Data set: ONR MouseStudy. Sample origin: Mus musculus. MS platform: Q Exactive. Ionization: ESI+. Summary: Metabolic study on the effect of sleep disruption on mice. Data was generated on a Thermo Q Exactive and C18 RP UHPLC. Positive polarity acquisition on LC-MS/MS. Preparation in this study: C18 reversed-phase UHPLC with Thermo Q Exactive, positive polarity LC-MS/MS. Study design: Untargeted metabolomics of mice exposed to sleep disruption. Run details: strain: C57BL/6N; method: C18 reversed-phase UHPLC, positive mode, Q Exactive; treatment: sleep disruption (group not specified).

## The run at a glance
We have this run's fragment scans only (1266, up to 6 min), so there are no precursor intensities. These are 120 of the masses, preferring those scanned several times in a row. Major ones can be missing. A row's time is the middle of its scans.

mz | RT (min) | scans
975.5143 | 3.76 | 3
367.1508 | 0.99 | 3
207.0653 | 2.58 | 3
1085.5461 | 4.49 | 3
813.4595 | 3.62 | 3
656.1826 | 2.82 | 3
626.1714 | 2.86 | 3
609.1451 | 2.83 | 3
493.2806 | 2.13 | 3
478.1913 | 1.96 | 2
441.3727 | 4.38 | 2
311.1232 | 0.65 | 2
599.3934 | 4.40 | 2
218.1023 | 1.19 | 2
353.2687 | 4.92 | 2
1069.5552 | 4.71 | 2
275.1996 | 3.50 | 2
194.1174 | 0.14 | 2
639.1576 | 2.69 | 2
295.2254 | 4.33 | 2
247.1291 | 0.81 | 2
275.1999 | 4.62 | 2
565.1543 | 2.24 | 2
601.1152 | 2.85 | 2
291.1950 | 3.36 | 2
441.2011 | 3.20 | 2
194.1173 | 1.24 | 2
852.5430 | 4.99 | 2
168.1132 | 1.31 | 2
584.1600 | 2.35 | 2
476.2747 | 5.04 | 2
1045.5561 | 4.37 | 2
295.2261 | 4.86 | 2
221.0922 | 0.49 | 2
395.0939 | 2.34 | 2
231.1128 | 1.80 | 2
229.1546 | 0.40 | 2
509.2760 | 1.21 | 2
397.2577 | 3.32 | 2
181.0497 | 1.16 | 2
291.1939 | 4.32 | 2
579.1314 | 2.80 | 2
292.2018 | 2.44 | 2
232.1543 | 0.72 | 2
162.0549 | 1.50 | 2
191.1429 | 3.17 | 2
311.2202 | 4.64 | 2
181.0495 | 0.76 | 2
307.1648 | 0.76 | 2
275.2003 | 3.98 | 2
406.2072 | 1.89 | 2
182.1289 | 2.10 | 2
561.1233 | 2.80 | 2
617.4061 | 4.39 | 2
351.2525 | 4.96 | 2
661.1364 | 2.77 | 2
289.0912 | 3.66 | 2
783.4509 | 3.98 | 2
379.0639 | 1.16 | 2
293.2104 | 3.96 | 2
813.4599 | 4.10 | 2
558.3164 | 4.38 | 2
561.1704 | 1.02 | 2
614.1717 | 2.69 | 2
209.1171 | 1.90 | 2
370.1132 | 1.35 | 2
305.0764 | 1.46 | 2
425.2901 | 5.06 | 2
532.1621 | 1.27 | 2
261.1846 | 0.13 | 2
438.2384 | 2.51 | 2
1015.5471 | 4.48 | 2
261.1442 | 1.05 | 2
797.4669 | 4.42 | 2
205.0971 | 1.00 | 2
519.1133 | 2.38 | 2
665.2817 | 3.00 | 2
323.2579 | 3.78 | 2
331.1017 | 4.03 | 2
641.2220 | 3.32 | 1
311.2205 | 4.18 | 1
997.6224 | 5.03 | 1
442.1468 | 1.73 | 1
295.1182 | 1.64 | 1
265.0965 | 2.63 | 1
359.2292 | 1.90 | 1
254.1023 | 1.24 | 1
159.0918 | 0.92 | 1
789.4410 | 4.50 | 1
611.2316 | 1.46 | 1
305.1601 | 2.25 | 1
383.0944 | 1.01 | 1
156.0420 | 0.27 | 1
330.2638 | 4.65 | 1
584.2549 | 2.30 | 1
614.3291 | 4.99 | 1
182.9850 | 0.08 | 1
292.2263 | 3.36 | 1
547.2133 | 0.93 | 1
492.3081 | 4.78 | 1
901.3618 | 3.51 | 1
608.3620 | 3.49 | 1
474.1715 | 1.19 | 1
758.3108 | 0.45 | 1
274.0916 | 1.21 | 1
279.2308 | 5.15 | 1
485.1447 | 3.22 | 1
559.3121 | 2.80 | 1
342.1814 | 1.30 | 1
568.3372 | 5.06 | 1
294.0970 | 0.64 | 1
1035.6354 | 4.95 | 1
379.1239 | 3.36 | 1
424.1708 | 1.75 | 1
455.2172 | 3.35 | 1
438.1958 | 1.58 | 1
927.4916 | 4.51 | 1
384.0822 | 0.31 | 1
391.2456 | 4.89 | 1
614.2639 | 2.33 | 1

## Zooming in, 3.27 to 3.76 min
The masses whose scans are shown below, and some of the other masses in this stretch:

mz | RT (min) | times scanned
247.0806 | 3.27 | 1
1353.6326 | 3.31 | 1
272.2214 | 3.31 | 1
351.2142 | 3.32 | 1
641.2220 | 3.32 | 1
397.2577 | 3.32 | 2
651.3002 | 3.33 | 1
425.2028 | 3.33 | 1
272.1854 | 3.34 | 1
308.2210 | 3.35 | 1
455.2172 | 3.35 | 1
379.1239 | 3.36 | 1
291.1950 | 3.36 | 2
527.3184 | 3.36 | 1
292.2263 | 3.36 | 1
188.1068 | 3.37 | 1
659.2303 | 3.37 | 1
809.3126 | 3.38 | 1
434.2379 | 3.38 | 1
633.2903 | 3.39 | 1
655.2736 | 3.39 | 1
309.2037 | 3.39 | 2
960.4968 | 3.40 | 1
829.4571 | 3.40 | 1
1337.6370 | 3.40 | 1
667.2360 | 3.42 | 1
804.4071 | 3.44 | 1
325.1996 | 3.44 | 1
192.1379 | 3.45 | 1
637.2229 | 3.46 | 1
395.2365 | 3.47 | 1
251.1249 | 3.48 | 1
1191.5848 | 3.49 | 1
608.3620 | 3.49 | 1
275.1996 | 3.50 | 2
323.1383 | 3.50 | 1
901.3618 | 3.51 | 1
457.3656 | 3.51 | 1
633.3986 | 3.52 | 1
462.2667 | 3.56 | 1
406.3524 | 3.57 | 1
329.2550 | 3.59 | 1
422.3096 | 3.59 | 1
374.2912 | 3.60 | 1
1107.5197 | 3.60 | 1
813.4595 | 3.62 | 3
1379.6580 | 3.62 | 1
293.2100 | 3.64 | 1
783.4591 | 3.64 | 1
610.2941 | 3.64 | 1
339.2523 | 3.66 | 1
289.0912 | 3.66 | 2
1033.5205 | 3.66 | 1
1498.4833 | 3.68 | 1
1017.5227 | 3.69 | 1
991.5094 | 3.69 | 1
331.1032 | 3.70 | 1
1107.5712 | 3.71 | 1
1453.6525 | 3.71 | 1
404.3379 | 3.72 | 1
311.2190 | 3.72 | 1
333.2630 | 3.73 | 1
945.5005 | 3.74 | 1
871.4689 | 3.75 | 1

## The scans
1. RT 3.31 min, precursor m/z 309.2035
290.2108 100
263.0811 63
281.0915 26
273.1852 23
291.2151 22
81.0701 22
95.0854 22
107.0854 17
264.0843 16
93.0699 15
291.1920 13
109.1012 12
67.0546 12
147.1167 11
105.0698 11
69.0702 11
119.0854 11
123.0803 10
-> Best ion formula, uncertain: C18H29O4+. A better scan would help confirm this.

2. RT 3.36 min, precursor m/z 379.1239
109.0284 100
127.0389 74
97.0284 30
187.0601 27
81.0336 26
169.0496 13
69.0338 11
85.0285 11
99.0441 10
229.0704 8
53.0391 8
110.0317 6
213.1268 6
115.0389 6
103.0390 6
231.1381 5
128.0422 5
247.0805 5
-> Likely formula C15H22O11 ([M+H]+, ion C15H23O11+). Confidence 0.85.
Assigned peaks:
m/z 247.0805 C10H15O7+
m/z 229.0704 C10H13O6+
m/z 187.0601 C8H11O5+
m/z 169.0496 C8H9O4+
m/z 127.0389 C6H7O3+
m/z 115.0389 C5H7O3+
m/z 109.0284 C6H5O2+
m/z 103.0390 C4H7O3+
m/z 99.0441 C5H7O2+
m/z 97.0284 C5H5O2+
m/z 85.0285 C4H5O2+
m/z 81.0336 C5H5O+
m/z 69.0338 C4H5O+
m/z 53.0391 C4H5+

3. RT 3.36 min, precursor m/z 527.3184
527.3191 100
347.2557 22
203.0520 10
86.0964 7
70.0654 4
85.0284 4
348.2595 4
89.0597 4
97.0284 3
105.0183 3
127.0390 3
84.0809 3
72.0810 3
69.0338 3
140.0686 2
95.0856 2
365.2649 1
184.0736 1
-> Losses from the precursor: C6H12O6 to 347.2557. Low-mass fragments fit 105.0183 C3H5O4+, 95.0856 C7H11+, 89.0597 C4H9O2+, 86.0964 C5H12N+, 85.0284 C4H5O2+, 84.0809 C5H10N+, 72.0810 C4H10N+, 70.0654 C4H8N+, 69.0338 C4H5O+.

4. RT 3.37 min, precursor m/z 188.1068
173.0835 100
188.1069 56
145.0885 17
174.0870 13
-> The ion is C12H14NO+. Confidence 0.99.
Assigned peaks:
m/z 188.1069 C12H14NO+ (precursor)
m/z 173.0835 C11H11NO+•
m/z 145.0885 C10H11N+•

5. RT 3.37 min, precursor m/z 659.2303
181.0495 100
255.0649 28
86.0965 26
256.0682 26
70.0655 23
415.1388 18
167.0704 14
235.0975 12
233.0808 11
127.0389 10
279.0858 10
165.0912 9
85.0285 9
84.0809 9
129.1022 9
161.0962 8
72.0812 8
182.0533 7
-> Low-mass fragments fit 86.0965 C5H12N+, 85.0285 C4H5O2+, 84.0809 C5H10N+, 72.0812 C4H10N+, 70.0655 C4H8N+.

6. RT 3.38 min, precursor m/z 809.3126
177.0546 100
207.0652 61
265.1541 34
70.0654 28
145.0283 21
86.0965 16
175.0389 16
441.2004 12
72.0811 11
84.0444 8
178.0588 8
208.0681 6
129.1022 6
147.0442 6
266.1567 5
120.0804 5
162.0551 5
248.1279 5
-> Low-mass fragments fit 120.0804 C8H10N+, 86.0965 C5H12N+, 84.0444 C4H6NO+, 72.0811 C4H10N+, 70.0654 C4H8N+.

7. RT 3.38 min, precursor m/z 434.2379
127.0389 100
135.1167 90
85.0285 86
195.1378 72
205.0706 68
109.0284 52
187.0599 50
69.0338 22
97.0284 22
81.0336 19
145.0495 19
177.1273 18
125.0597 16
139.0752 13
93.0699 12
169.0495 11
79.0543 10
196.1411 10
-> Likely formula C20H32O9 ([M+NH4]+, ion C20H36NO9+). Confidence 1.00.
Assigned peaks:
m/z 205.0706 C8H13O6+
m/z 195.1378 C12H19O2+
m/z 187.0599 C8H11O5+
m/z 177.1273 C12H17O+
m/z 169.0495 C8H9O4+
m/z 145.0495 C6H9O4+
m/z 139.0752 C8H11O2+
m/z 135.1167 C10H15+
m/z 127.0389 C6H7O3+
m/z 125.0597 C7H9O2+
m/z 109.0284 C6H5O2+
m/z 97.0284 C5H5O2+
m/z 93.0699 C7H9+
m/z 85.0285 C4H5O2+
m/z 81.0336 C5H5O+
m/z 79.0543 C6H7+
m/z 69.0338 C4H5O+

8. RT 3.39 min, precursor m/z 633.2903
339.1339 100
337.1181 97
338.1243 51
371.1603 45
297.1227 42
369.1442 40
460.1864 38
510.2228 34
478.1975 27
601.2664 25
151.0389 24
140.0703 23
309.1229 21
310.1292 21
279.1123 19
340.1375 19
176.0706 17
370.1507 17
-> Tentatively C=CC1=C(C)C(Cc2[nH]c(C3c4[nH]c(CC5NC(=O)C(C)=C5CCO)c(C)c4C(=O)C3C(=O)OC)c(CCC(=O)O)c2C)NC1=O (C34H40N4O8, [M+H]+). Confidence 0.65.
Assigned peaks:
m/z 601.2664 C33H37N4O7+ (loss of CH4O)
m/z 510.2228 C27H32N3O7+
m/z 478.1975 C26H28N3O6+
m/z 460.1864 C26H26N3O5+
m/z 371.1603 C20H23N2O5+
m/z 370.1507 C17H24NO8+
m/z 369.1442 C20H21N2O5+
m/z 339.1339 C19H19N2O4+
m/z 338.1243 C16H20NO7+
m/z 337.1181 C19H17N2O4+
m/z 310.1292 C15H20NO6+
m/z 309.1229 C18H17N2O3+
m/z 297.1227 C17H17N2O3+
m/z 279.1123 C17H15N2O2+
m/z 176.0706 C10H10NO2+
m/z 151.0389 C8H7O3+
m/z 140.0703 C7H10NO2+
Candidates for C34H40N4O8 [M+H]+, with the chance of each:
C=CC1=C(C)C(Cc2[nH]c(C3c4[nH]c(CC5NC(=O)C(C)=C5CCO)c(C)c4C(=O)C3C(=O)OC)c(CCC(=O)O)c2C)NC1=O 65%
none of these 35%

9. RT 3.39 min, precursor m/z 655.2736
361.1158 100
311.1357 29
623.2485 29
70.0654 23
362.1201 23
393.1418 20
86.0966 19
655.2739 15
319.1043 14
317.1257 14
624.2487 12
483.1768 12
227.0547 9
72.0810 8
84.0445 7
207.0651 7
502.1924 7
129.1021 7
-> Elutes with scan 8, and together they fit one molecule, C34H40N4O8, as [M+H]+ there and [M+Na]+ here. That would make the ion C34H40N4NaO8+.
Assigned peaks:
m/z 655.2739 C34H40N4NaO8+ (precursor)
m/z 623.2485 C33H36N4NaO7+ (loss of CH4O)
m/z 502.1924 C26H29N3NaO6+
m/z 129.1021 C6H13N2O+
m/z 86.0966 C5H12N+
m/z 84.0445 C4H6NO+
m/z 72.0810 C4H10N+
m/z 70.0654 C4H8N+
Candidates for C34H40N4O8 [M+Na]+, with the chance of each:
C=CC1=C(C)C(Cc2[nH]c(C3c4[nH]c(CC5NC(=O)C(C)=C5CCO)c(C)c4C(=O)C3C(=O)OC)c(CCC(=O)O)c2C)NC1=O 44%
none of these 56%

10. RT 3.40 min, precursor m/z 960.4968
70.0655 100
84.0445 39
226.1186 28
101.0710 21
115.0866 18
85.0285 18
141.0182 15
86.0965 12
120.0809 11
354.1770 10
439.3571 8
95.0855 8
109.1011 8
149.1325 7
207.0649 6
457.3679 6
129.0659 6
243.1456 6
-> Low-mass fragments fit 149.1325 C11H17+, 120.0809 C8H10N+, 115.0866 C5H11N2O+, 109.1011 C8H13+, 101.0710 C4H9N2O+, 95.0855 C7H11+, 86.0965 C5H12N+, 85.0285 C4H5O2+, 84.0445 C4H6NO+, 70.0655 C4H8N+.

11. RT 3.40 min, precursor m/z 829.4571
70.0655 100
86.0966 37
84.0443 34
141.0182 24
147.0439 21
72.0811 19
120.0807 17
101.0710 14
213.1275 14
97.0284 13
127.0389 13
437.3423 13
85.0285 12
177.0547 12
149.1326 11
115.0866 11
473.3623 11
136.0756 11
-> Low-mass fragments fit 149.1326 C11H17+, 120.0807 C8H10N+, 115.0866 C5H11N2O+, 101.0710 C4H9N2O+, 86.0966 C5H12N+, 85.0285 C4H5O2+, 84.0443 C4H6NO+, 72.0811 C4H10N+, 70.0655 C4H8N+.

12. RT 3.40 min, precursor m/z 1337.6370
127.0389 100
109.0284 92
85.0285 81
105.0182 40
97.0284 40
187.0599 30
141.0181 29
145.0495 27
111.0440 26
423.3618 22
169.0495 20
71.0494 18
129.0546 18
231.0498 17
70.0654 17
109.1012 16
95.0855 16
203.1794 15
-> Low-mass fragments fit 109.1012 C8H13+, 105.0182 C3H5O4+, 95.0855 C7H11+, 85.0285 C4H5O2+, 71.0494 C4H7O+, 70.0654 C4H8N+.

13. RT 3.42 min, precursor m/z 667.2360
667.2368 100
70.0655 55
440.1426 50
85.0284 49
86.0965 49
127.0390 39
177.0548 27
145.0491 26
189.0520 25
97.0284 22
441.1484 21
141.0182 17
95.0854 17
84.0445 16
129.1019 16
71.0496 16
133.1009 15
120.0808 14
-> Low-mass fragments fit 133.1009 C10H13+, 120.0808 C8H10N+, 95.0854 C7H11+, 86.0965 C5H12N+, 85.0284 C4H5O2+, 84.0445 C4H6NO+, 71.0496 C4H7O+, 70.0655 C4H8N+.

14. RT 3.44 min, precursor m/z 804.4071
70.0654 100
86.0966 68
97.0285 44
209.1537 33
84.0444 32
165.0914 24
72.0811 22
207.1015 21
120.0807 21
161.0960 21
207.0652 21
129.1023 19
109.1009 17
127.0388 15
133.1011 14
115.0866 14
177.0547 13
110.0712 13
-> Low-mass fragments fit 133.1011 C10H13+, 120.0807 C8H10N+, 115.0866 C5H11N2O+, 109.1009 C8H13+, 86.0966 C5H12N+, 84.0444 C4H6NO+, 72.0811 C4H10N+, 70.0654 C4H8N+.

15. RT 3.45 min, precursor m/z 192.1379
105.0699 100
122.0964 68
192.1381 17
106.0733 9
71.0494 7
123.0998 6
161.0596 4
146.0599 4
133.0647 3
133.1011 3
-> Likely formula C12H17NO ([M+H]+, ion C12H18NO+). Confidence 0.94.
Assigned peaks:
m/z 192.1381 C12H18NO+ (precursor)
m/z 122.0964 C8H12N+ (loss of C4H6O)
m/z 105.0699 C8H9+ (loss of C4H9NO)
m/z 71.0494 C4H7O+

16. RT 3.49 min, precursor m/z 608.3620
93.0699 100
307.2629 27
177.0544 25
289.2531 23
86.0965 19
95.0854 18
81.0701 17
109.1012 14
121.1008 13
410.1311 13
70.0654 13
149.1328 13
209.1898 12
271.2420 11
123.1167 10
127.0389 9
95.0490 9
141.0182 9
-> Likely formula C29H50O12 ([M+NH4]+, ion C29H54NO12+). A better scan would help confirm this. Confidence 0.89.
Assigned peaks:
m/z 410.1311 C15H24NO12+
m/z 307.2629 C20H35O2+
m/z 289.2531 C20H33O+
m/z 271.2420 C20H31+
m/z 209.1898 C14H25O+
m/z 177.0544 C10H9O3+
m/z 149.1328 C11H17+
m/z 141.0182 C6H5O4+
m/z 127.0389 C6H7O3+
m/z 123.1167 C9H15+
m/z 121.1008 C9H13+
m/z 109.1012 C8H13+
m/z 95.0854 C7H11+
m/z 95.0490 C6H7O+
m/z 93.0699 C7H9+
m/z 81.0701 C6H9+

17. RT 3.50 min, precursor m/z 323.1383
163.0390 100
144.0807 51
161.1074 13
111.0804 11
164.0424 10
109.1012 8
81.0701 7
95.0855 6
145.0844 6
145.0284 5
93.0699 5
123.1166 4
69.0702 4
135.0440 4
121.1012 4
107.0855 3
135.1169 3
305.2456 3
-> Likely formula C19H18N2O3 ([M+H]+, ion C19H19N2O3+). Confidence 0.97. Class: Indoles and derivatives.
Assigned peaks:
m/z 163.0390 C9H7O3+
m/z 161.1074 C10H13N2+
m/z 145.0284 C9H5O2+
m/z 144.0807 C10H10N+
m/z 111.0804 C7H11O+
m/z 109.1012 C8H13+
m/z 95.0855 C7H11+
m/z 93.0699 C7H9+
m/z 81.0701 C6H9+
m/z 69.0702 C5H9+
Candidates for C19H18N2O3 [M+H]+, with the chance of each:
O=C(C=Cc1ccc(O)c(O)c1)NCCc1c[nH]c2ccccc12 24%
O=C(C=Cc1ccc(O)c(O)c1)NCCc1cc2ccccc2[nH]1 8%
none of these 68%

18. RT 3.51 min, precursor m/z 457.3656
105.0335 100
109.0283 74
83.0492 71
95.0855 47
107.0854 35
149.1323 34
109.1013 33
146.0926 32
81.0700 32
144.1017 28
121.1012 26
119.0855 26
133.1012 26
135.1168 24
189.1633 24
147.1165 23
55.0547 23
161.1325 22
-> The ion is C30H49O3+. Confidence 0.99.
Assigned peaks:
m/z 189.1633 C14H21+
m/z 161.1325 C12H17+
m/z 149.1323 C11H17+
m/z 147.1165 C11H15+
m/z 135.1168 C10H15+
m/z 133.1012 C10H13+
m/z 121.1012 C9H13+
m/z 119.0855 C9H11+
m/z 109.1013 C8H13+
m/z 109.0283 C6H5O2+
m/z 107.0854 C8H11+
m/z 105.0335 C7H5O+
m/z 95.0855 C7H11+
m/z 83.0492 C5H7O+
m/z 81.0700 C6H9+
m/z 55.0547 C4H7+

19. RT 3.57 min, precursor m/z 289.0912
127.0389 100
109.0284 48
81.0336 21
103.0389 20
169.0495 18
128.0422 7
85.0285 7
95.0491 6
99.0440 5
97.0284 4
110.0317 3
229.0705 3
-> The ion is C12H17O8+. Confidence 1.00.
Assigned peaks:
m/z 169.0495 C8H9O4+
m/z 127.0389 C6H7O3+
m/z 109.0284 C6H5O2+
m/z 103.0389 C4H7O3+
m/z 99.0440 C5H7O2+
m/z 97.0284 C5H5O2+
m/z 95.0491 C6H7O+
m/z 85.0285 C4H5O2+
m/z 81.0336 C5H5O+

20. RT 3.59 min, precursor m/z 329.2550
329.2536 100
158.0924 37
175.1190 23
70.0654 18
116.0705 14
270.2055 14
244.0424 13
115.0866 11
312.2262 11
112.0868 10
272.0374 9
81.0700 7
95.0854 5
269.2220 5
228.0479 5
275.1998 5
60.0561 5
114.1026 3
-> Formula C16H32N4O3, ion [M+H]+. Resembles C10:0 N-Acyl Arginine (CCCCCCCCCC(=O)NC(CCCNC(=N)N)C(=O)O) but not peak for peak; possibly an isomer.
Assigned peaks:
m/z 329.2536 C16H33N4O3+ (precursor)
m/z 312.2262 C16H30N3O3+ (loss of NH3)
m/z 270.2055 C15H28NO3+ (loss of CH5N3)
m/z 269.2220 C15H29N2O2+ (loss of CH4N2O)
m/z 175.1190 C6H15N4O2+
m/z 158.0924 C6H12N3O2+
m/z 116.0705 C5H10NO2+
m/z 115.0866 C5H11N2O+
m/z 114.1026 C5H12N3+
m/z 112.0868 C5H10N3+
m/z 95.0854 C7H11+
m/z 81.0700 C6H9+
m/z 70.0654 C4H8N+

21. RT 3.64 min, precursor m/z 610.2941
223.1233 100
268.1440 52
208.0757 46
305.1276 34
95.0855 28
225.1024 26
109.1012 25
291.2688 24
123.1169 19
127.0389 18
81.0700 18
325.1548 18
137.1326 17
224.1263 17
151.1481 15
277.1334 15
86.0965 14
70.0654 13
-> Low-mass fragments fit 151.1481 C11H19+, 137.1326 C10H17+, 123.1169 C9H15+, 109.1012 C8H13+, 95.0855 C7H11+, 86.0965 C5H12N+, 81.0700 C6H9+, 70.0654 C4H8N+.

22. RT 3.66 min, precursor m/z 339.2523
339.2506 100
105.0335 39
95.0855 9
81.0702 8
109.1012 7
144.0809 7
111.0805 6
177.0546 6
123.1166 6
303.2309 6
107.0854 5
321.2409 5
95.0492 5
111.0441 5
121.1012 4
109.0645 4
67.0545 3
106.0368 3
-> Likely formula C20H34O4 ([M+H]+, ion C20H35O4+). Confidence 0.82.
Assigned peaks:
m/z 339.2506 C20H35O4+ (precursor)
m/z 321.2409 C20H33O3+ (loss of H2O)
m/z 303.2309 C20H31O2+ (loss of 2 H2O)
m/z 123.1166 C9H15+
m/z 121.1012 C9H13+
m/z 111.0805 C7H11O+
m/z 111.0441 C6H7O2+
m/z 109.1012 C8H13+
m/z 109.0645 C7H9O+
m/z 107.0854 C8H11+
m/z 105.0335 C7H5O+
m/z 95.0855 C7H11+
m/z 95.0492 C6H7O+
m/z 81.0702 C6H9+
m/z 67.0545 C5H7+

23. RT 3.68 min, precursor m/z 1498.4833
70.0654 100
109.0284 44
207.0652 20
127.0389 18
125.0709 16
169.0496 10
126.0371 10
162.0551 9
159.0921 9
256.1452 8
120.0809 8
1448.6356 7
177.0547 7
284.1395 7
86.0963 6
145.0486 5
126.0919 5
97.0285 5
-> Low-mass fragments fit 120.0809 C8H10N+, 86.0963 C5H12N+, 70.0654 C4H8N+.

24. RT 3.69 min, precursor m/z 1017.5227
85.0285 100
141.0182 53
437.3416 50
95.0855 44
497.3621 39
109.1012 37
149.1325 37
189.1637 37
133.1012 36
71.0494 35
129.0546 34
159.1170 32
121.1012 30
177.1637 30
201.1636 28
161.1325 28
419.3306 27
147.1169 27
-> Low-mass fragments fit 161.1325 C12H17+, 159.1170 C12H15+, 149.1325 C11H17+, 147.1169 C11H15+, 133.1012 C10H13+, 121.1012 C9H13+, 109.1012 C8H13+, 95.0855 C7H11+, 85.0285 C4H5O2+, 71.0494 C4H7O+.

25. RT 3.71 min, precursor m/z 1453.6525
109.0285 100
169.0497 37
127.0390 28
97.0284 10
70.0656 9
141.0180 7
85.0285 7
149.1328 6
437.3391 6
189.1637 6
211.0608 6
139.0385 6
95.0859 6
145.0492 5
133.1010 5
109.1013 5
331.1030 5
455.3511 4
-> Low-mass fragments fit 149.1328 C11H17+, 133.1010 C10H13+, 109.1013 C8H13+, 95.0859 C7H11+, 85.0285 C4H5O2+, 70.0656 C4H8N+.

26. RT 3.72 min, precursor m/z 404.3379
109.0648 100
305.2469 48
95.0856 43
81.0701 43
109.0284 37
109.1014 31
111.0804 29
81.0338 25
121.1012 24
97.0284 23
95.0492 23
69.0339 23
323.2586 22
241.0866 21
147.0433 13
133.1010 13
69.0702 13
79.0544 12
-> Formula candidates: C22H46NO5+, score 0.56. The first would be C22H42O5 as [M+NH4]+. Under C22H46NO5+: fragments: 323.2586 C20H35O3+, 305.2469 C20H33O2+, 133.1010 C10H13+, 121.1012 C9H13+, 111.0804 C7H11O+, 109.1014 C8H13+, 109.0648 C7H9O+, 109.0284 C6H5O2+, 97.0284 C5H5O2+, 95.0856 C7H11+, 95.0492 C6H7O+, 81.0701 C6H9+, 81.0338 C5H5O+, 79.0544 C6H7+, 69.0702 C5H9+, 69.0339 C4H5O+.

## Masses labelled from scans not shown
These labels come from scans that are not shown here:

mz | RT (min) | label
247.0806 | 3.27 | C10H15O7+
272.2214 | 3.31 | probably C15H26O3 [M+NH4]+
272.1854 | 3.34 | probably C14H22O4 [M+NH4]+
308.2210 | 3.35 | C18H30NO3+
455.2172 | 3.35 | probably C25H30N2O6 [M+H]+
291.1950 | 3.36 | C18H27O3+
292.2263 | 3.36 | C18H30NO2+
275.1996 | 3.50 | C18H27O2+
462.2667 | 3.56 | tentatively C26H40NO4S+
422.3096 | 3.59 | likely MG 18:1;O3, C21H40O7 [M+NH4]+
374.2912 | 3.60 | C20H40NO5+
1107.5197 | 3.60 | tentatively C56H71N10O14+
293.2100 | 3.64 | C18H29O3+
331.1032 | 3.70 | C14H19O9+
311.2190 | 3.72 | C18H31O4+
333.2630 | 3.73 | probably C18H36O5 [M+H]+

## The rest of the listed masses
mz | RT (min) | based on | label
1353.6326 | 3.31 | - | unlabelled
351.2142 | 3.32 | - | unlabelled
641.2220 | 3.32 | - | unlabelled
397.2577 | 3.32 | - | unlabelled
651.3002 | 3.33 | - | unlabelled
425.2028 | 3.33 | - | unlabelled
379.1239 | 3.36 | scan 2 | probably C15H22O11 [M+H]+
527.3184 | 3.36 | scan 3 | unlabelled
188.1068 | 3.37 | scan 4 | C12H14NO+
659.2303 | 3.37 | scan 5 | unlabelled
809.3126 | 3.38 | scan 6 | unlabelled
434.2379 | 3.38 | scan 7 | probably C20H32O9 [M+NH4]+
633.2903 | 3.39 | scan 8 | tentatively C=CC1=C(C)C(Cc2[nH]c(C3c4[nH]c(CC5NC(=O)C(C)=C5CCO)c(C)c4C(=O)C3C(=O)OC)c(CCC(=O)O)c2C)NC1=O, C34H40N4O8 [M+H]+
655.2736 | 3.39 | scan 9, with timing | probably [M+Na]+ of the molecule that gives 633.2903 (C34H40N4O8)
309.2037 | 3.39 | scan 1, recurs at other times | tentatively C18H29O4+ (perhaps background, or a peak's tail)
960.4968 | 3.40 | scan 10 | unlabelled
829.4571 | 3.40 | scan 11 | unlabelled
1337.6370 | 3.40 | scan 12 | unlabelled
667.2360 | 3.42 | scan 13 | unlabelled
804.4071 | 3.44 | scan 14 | unlabelled
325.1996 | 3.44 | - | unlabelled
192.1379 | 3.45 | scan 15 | probably C12H17NO [M+H]+
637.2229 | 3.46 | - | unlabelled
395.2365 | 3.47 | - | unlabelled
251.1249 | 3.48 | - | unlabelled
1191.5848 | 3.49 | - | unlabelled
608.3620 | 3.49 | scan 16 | probably C29H50O12 [M+NH4]+
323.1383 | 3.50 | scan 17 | probably C19H18N2O3 [M+H]+
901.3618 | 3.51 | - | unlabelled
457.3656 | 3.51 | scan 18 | C30H49O3+
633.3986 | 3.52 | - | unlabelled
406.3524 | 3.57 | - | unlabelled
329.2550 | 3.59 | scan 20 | tentatively C10:0 N-Acyl Arginine or an isomer, C16H32N4O3 [M+H]+
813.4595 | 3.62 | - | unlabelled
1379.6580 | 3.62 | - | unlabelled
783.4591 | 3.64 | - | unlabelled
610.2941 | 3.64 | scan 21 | unlabelled
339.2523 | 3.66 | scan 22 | probably C20H34O4 [M+H]+
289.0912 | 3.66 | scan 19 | C12H17O8+
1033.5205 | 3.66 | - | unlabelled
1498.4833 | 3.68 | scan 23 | unlabelled
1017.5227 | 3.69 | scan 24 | unlabelled
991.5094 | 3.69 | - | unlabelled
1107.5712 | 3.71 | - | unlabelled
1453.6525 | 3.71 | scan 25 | unlabelled
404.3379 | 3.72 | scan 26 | unlabelled
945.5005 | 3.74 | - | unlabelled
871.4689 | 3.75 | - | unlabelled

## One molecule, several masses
- At 3.39 min, 2 masses probably come from one molecule, tentatively C=CC1=C(C)C(Cc2[nH]c(C3c4[nH]c(CC5NC(=O)C(C)=C5CCO)c(C)c4C(=O)C3C(=O)OC)c(CCC(=O)O)c2C)NC1=O (C34H40N4O8): 633.2903 [M+H]+ and 655.2736 [M+Na]+.